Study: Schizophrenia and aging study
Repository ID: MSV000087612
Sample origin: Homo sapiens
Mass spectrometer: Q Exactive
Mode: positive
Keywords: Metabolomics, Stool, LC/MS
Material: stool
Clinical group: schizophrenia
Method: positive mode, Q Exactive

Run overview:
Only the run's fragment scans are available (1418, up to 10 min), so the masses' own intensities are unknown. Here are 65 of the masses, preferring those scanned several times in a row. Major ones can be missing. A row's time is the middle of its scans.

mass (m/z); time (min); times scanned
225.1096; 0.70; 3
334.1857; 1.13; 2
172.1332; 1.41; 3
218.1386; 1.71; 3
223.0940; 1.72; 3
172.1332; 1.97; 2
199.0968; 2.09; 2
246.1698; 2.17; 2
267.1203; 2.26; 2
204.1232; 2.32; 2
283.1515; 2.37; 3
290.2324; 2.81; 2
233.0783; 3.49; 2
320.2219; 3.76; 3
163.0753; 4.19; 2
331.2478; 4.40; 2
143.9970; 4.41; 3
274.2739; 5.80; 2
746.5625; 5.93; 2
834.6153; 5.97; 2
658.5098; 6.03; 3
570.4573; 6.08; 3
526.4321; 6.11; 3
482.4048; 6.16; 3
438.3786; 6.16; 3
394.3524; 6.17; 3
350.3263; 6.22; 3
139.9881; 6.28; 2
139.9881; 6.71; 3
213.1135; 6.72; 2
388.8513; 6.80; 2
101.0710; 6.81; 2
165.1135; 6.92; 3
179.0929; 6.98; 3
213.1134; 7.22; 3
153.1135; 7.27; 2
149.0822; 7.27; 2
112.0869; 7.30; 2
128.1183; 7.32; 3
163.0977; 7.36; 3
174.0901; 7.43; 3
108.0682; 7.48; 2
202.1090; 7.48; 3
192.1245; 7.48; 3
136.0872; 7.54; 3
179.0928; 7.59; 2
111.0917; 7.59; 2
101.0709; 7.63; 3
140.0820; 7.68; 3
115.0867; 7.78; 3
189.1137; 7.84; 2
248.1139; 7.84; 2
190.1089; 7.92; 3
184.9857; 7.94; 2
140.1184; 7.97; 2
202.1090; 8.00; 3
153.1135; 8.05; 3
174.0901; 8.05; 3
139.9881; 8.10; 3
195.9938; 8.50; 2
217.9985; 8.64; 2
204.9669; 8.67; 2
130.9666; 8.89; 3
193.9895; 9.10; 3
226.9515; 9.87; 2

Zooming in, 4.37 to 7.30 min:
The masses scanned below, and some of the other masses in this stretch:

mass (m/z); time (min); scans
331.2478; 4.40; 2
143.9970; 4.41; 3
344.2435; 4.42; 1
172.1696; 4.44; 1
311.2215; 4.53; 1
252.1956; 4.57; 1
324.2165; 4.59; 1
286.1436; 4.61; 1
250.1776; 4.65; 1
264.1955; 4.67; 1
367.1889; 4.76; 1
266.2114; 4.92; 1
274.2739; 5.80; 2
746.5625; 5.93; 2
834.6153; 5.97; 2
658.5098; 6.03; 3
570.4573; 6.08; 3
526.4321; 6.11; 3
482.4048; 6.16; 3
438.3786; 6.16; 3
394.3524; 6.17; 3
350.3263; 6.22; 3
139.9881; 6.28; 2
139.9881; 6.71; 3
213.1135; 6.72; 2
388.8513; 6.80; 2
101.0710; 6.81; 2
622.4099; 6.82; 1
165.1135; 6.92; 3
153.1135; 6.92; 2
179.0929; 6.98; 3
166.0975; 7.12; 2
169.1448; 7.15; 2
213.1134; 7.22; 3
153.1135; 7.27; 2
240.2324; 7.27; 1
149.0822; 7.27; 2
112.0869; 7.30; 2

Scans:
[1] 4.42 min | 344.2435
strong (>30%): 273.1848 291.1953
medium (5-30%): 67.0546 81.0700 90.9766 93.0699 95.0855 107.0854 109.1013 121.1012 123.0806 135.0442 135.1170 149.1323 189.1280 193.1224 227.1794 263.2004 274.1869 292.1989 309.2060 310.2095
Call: Ion C18H34NO5+, likely [M+NH4]+ of C18H30O5; structure open. Estimated probability 0.95.
Peak formulas, by exact mass:
  m/z 309.2060 C18H29O4+
  m/z 291.1953 C18H27O3+
  m/z 273.1848 C18H25O2+
  m/z 263.2004 C17H27O2+
  m/z 227.1794 C17H23+
  m/z 189.1280 C13H17O+
  m/z 149.1323 C11H17+
  m/z 135.1170 C10H15+
  m/z 135.0442 C8H7O2+
  m/z 123.0806 C8H11O+
  m/z 121.1012 C9H13+
  m/z 109.1013 C8H13+
  m/z 107.0854 C8H11+
  m/z 95.0855 C7H11+
  m/z 93.0699 C7H9+
  m/z 81.0700 C6H9+
  m/z 67.0546 C5H7+

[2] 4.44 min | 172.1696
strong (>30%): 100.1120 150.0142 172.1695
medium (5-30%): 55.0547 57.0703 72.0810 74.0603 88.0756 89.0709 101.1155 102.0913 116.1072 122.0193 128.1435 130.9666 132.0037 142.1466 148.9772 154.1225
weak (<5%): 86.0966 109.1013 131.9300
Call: Ion C10H22NO+, likely [M+H]+ of C10H21NO; structure open. Estimated probability 0.96.
Ranked candidates for C10H21NO [M+H]+:
  8% N,N-Dimethyloctanamide, CCCCCCCC(=O)N(C)C
  5% N-pentylpentanamide, CCCCCNC(=O)CCCC
  5% Decanamide, CCCCCCCCCC(N)=O
  82% none of these
Peak formulas, by exact mass:
  m/z 172.1695 C10H22NO+ precursor
  m/z 128.1435 C8H18N+
  m/z 116.1072 C6H14NO+
  m/z 109.1013 C8H13+
  m/z 102.0913 C5H12NO+
  m/z 100.1120 C6H14N+
  m/z 88.0756 C4H10NO+
  m/z 86.0966 C5H12N+
  m/z 74.0603 C3H8NO+
  m/z 72.0810 C4H10N+
  m/z 57.0703 C4H9+
  m/z 55.0547 C4H7+

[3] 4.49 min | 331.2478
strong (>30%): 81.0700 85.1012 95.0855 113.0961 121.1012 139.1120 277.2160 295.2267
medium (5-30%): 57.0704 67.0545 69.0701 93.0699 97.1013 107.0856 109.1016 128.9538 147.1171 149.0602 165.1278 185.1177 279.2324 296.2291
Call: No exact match. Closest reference: FA 18:1;O2 ([M+H]+ 315.2530), shifted by +15.9949 (+O). Likely C18H34O5, observed as [M+H]+. The scaffold is a hypothesis.
Peak formulas, by exact mass:
  m/z 295.2267 C18H31O3+
  m/z 277.2160 C18H29O2+
  m/z 165.1278 C11H17O+
  m/z 149.0602 C9H9O2+
  m/z 147.1171 C11H15+
  m/z 139.1120 C9H15O+
  m/z 121.1012 C9H13+
  m/z 113.0961 C7H13O+
  m/z 109.1016 C8H13+
  m/z 107.0856 C8H11+
  m/z 97.1013 C7H13+
  m/z 95.0855 C7H11+
  m/z 93.0699 C7H9+
  m/z 85.1012 C6H13+
  m/z 81.0700 C6H9+
  m/z 69.0701 C5H9+
  m/z 67.0545 C5H7+
  m/z 57.0704 C4H9+

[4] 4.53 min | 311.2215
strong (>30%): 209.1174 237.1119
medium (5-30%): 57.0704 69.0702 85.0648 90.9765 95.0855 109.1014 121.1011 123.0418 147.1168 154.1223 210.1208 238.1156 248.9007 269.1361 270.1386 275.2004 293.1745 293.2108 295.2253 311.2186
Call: The ion is C18H31O4+. Estimated probability 0.95.
Peak formulas, by exact mass:
  m/z 311.2186 C18H31O4+ precursor
  m/z 293.2108 C18H29O3+
  m/z 275.2004 C18H27O2+
  m/z 209.1174 C12H17O3+
  m/z 147.1168 C11H15+
  m/z 121.1011 C9H13+
  m/z 109.1014 C8H13+
  m/z 95.0855 C7H11+
  m/z 85.0648 C5H9O+
  m/z 69.0702 C5H9+
  m/z 57.0704 C4H9+

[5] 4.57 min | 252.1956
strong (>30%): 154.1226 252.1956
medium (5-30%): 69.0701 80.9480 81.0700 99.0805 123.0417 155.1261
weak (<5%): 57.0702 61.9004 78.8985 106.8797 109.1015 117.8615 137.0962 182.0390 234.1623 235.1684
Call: The ion is C15H26NO2+. Estimated probability 1.00.
Peak formulas, by exact mass:
  m/z 252.1956 C15H26NO2+ precursor
  m/z 235.1684 C15H23O2+
  m/z 154.1226 C9H16NO+
  m/z 137.0962 C9H13O+
  m/z 99.0805 C6H11O+
  m/z 81.0700 C6H9+
  m/z 69.0701 C5H9+

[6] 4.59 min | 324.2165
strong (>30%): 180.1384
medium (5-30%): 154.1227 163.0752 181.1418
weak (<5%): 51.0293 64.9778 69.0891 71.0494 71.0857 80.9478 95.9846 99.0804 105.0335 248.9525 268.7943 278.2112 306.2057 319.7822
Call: The ion is C18H30NO4+. Estimated probability 0.93.
Peak formulas, by exact mass:
  m/z 180.1384 C11H18NO+
  m/z 163.0752 C10H11O2+
  m/z 154.1227 C9H16NO+
  m/z 99.0804 C6H11O+

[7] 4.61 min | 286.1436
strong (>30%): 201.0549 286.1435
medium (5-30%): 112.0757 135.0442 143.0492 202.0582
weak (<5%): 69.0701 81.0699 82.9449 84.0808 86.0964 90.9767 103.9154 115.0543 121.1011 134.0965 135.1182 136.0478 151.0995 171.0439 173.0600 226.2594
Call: Piperine, C17H19NO3, [M+H]+, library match (level 2). SMILES O=C(C=CC=Cc1ccc2c(c1)OCO2)N1CCCCC1. Compound class: Alkaloids and derivatives.
Peak formulas, by exact mass:
  m/z 286.1435 C17H20NO3+ precursor
  m/z 201.0549 C12H9O3+ from *C(=O)C=CC=Cc1ccc2c(c1)OCO2
  m/z 173.0600 C11H9O2+ from *C=CC=Cc1ccc2c(c1)OCO2
  m/z 171.0439 C11H7O2+
  m/z 143.0492 C10H7O+
  m/z 135.0442 C8H7O2+
  m/z 115.0543 C9H7+
  m/z 112.0757 C6H10NO+ from *C(=O)N1CCCCC1
  m/z 86.0964 C5H12N+ from *N1CCCCC1
  m/z 84.0808 C5H10N+ tetrahydropyridinium (piperidine type)

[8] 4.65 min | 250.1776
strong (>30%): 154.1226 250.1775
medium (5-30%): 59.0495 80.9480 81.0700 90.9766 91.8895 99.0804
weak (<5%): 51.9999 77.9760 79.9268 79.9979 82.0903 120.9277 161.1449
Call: The ion is C13H25NNaO2+. This ion alone may not settle the call. Estimated probability 0.98.
Peak formulas, by exact mass:
  m/z 250.1775 C13H25NNaO2+ precursor
  m/z 154.1226 C9H16NO+
  m/z 99.0804 C6H11O+
  m/z 81.0700 C6H9+
  m/z 59.0495 C3H7O+

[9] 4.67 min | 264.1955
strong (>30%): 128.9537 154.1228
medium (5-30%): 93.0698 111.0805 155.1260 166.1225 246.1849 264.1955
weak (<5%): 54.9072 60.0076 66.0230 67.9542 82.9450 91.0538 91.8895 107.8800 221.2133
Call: Ion C16H26NO2+, likely [M+H]+ of C16H25NO2; structure open. Estimated probability 0.88.
Peak formulas, by exact mass:
  m/z 264.1955 C16H26NO2+ precursor
  m/z 246.1849 C16H24NO+
  m/z 166.1225 C10H16NO+
  m/z 154.1228 C9H16NO+
  m/z 111.0805 C7H11O+
  m/z 93.0698 C7H9+

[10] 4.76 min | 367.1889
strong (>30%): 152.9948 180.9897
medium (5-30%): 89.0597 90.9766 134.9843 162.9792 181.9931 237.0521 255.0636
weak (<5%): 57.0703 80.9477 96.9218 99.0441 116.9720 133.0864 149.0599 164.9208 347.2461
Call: Ion C16H32O7P+, likely [M+H]+ of C16H31O7P; structure open. Estimated probability 0.93. Likely class: Organic phosphonic acids and derivatives.
Ranked candidates for C16H31O7P [M+H]+:
  7% CCCCOC(=O)CC(C(=O)O)P(=O)(OCCCC)OCCCC (in silico)
  5% CCCCOC(=O)CC(C(=O)OCCCC)P(=O)(OCC)OCC (in silico)
  88% none of these
Peak formulas, by exact mass:
  m/z 255.0636 C8H16O7P+
  m/z 237.0521 C8H14O6P+
  m/z 180.9897 C4H6O6P+
  m/z 162.9792 C4H4O5P+
  m/z 152.9948 C3H6O5P+
  m/z 134.9843 C3H4O4P+
  m/z 89.0597 C4H9O2+

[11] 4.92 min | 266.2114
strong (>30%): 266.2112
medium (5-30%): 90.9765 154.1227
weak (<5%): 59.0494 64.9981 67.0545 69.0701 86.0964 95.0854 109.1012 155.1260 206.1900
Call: Ion formula probably C16H28NO2+. Estimated probability 0.88.
Ranked candidates for C16H27NO2 [M+H]+:
  15% (2-piperidin-1-yl-9-bicyclo[3.3.1]nonanyl) acetate, CC(=O)OC1C2CCCC1C(N1CCCCC1)CC2
  85% none of these
Peak formulas, by exact mass:
  m/z 266.2112 C16H28NO2+ precursor
  m/z 206.1900 C14H24N+
  m/z 154.1227 C9H16NO+
  m/z 109.1012 C8H13+
  m/z 95.0854 C7H11+
  m/z 86.0964 C5H12N+
  m/z 69.0701 C5H9+
  m/z 67.0545 C5H7+
  m/z 59.0494 C3H7O+

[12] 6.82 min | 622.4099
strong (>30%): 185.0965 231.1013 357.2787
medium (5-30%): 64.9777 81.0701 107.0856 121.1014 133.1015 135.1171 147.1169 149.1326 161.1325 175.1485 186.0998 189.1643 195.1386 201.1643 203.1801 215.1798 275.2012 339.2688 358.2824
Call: Ion C38H56NO6+, likely [M+NH4]+ of C38H52O6; structure open. Estimated probability 0.91. Likely class: Steroids and steroid derivatives.
Ranked candidates for C38H52O6 [M+NH4]+:
  9% COc1ccc2cc(C(C)C(=O)OC3CCC4(C)C(C3)CC(O)C3C4CCC4(C)C(C(C)CCC(=O)O)CCC34)ccc2c1 (in silico)
  3% COc1ccc2cc(C(C)C(=O)OC3CCC4(C)C(CCC5C4CC(O)C4(C)C(C(C)CCC(=O)O)CCC54)C3)ccc2c1 (in silico)
  88% none of these
Peak formulas, by exact mass:
  m/z 357.2787 C24H37O2+
  m/z 339.2688 C24H35O+
  m/z 275.2012 C18H27O2+
  m/z 231.1013 C14H15O3+
  m/z 215.1798 C16H23+
  m/z 203.1801 C15H23+
  m/z 201.1643 C15H21+
  m/z 195.1386 C12H19O2+
  m/z 189.1643 C14H21+
  m/z 185.0965 C13H13O+
  m/z 175.1485 C13H19+
  m/z 161.1325 C12H17+
  m/z 149.1326 C11H17+
  m/z 147.1169 C11H15+
  m/z 135.1171 C10H15+
  m/z 133.1015 C10H13+
  m/z 121.1014 C9H13+
  m/z 107.0856 C8H11+
  m/z 81.0701 C6H9+

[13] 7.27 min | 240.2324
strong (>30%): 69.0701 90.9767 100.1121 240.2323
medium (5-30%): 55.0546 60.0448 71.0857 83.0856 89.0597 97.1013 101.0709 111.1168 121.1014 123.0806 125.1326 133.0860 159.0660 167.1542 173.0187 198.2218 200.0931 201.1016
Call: Ion formula probably C15H30NO+. Estimated probability 0.79.
Peak formulas, by exact mass:
  m/z 240.2323 C15H30NO+ precursor
  m/z 198.2218 C13H28N+
  m/z 125.1326 C9H17+
  m/z 123.0806 C8H11O+
  m/z 121.1014 C9H13+
  m/z 111.1168 C8H15+
  m/z 100.1121 C6H14N+
  m/z 97.1013 C7H13+
  m/z 83.0856 C6H11+
  m/z 71.0857 C5H11+
  m/z 69.0701 C5H9+
  m/z 60.0448 C2H6NO+
  m/z 55.0546 C4H7+

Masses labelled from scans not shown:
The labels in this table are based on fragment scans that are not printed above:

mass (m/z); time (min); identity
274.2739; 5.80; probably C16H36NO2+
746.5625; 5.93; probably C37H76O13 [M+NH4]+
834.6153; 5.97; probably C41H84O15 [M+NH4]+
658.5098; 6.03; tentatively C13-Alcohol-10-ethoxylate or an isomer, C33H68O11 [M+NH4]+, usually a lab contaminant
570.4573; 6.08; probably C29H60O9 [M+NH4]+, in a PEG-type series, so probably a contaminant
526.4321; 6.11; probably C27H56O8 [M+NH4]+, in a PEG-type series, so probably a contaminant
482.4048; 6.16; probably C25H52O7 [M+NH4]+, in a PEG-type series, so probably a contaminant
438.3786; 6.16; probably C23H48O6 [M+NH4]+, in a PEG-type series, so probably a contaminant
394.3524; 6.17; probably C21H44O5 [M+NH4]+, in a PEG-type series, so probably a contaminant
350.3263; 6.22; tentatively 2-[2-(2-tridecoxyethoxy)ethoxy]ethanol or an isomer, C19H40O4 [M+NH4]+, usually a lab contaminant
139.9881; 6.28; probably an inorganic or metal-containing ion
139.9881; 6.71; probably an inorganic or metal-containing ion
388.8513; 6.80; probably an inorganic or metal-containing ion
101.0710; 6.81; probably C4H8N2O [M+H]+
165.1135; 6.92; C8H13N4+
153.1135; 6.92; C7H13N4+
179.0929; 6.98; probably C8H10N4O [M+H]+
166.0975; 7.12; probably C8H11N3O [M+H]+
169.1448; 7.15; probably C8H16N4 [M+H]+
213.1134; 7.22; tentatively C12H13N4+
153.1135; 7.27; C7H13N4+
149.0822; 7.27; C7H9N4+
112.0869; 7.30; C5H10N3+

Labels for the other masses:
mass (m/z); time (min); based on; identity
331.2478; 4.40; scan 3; probably C18H34O5 [M+H]+
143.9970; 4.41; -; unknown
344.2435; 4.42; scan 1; probably C18H30O5 [M+NH4]+
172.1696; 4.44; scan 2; probably C10H21NO [M+H]+
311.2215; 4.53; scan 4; C18H31O4+
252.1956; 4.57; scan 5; C15H26NO2+
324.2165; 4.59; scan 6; C18H30NO4+
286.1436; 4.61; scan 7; putatively Piperine, C17H19NO3 [M+H]+
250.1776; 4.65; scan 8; probably C13H25NNaO2+
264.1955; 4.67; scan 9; probably C16H25NO2 [M+H]+
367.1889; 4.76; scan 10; probably C16H31O7P [M+H]+
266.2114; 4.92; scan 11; tentatively C16H28NO2+
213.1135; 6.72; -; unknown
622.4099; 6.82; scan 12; probably C38H52O6 [M+NH4]+
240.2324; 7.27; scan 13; tentatively C15H30NO+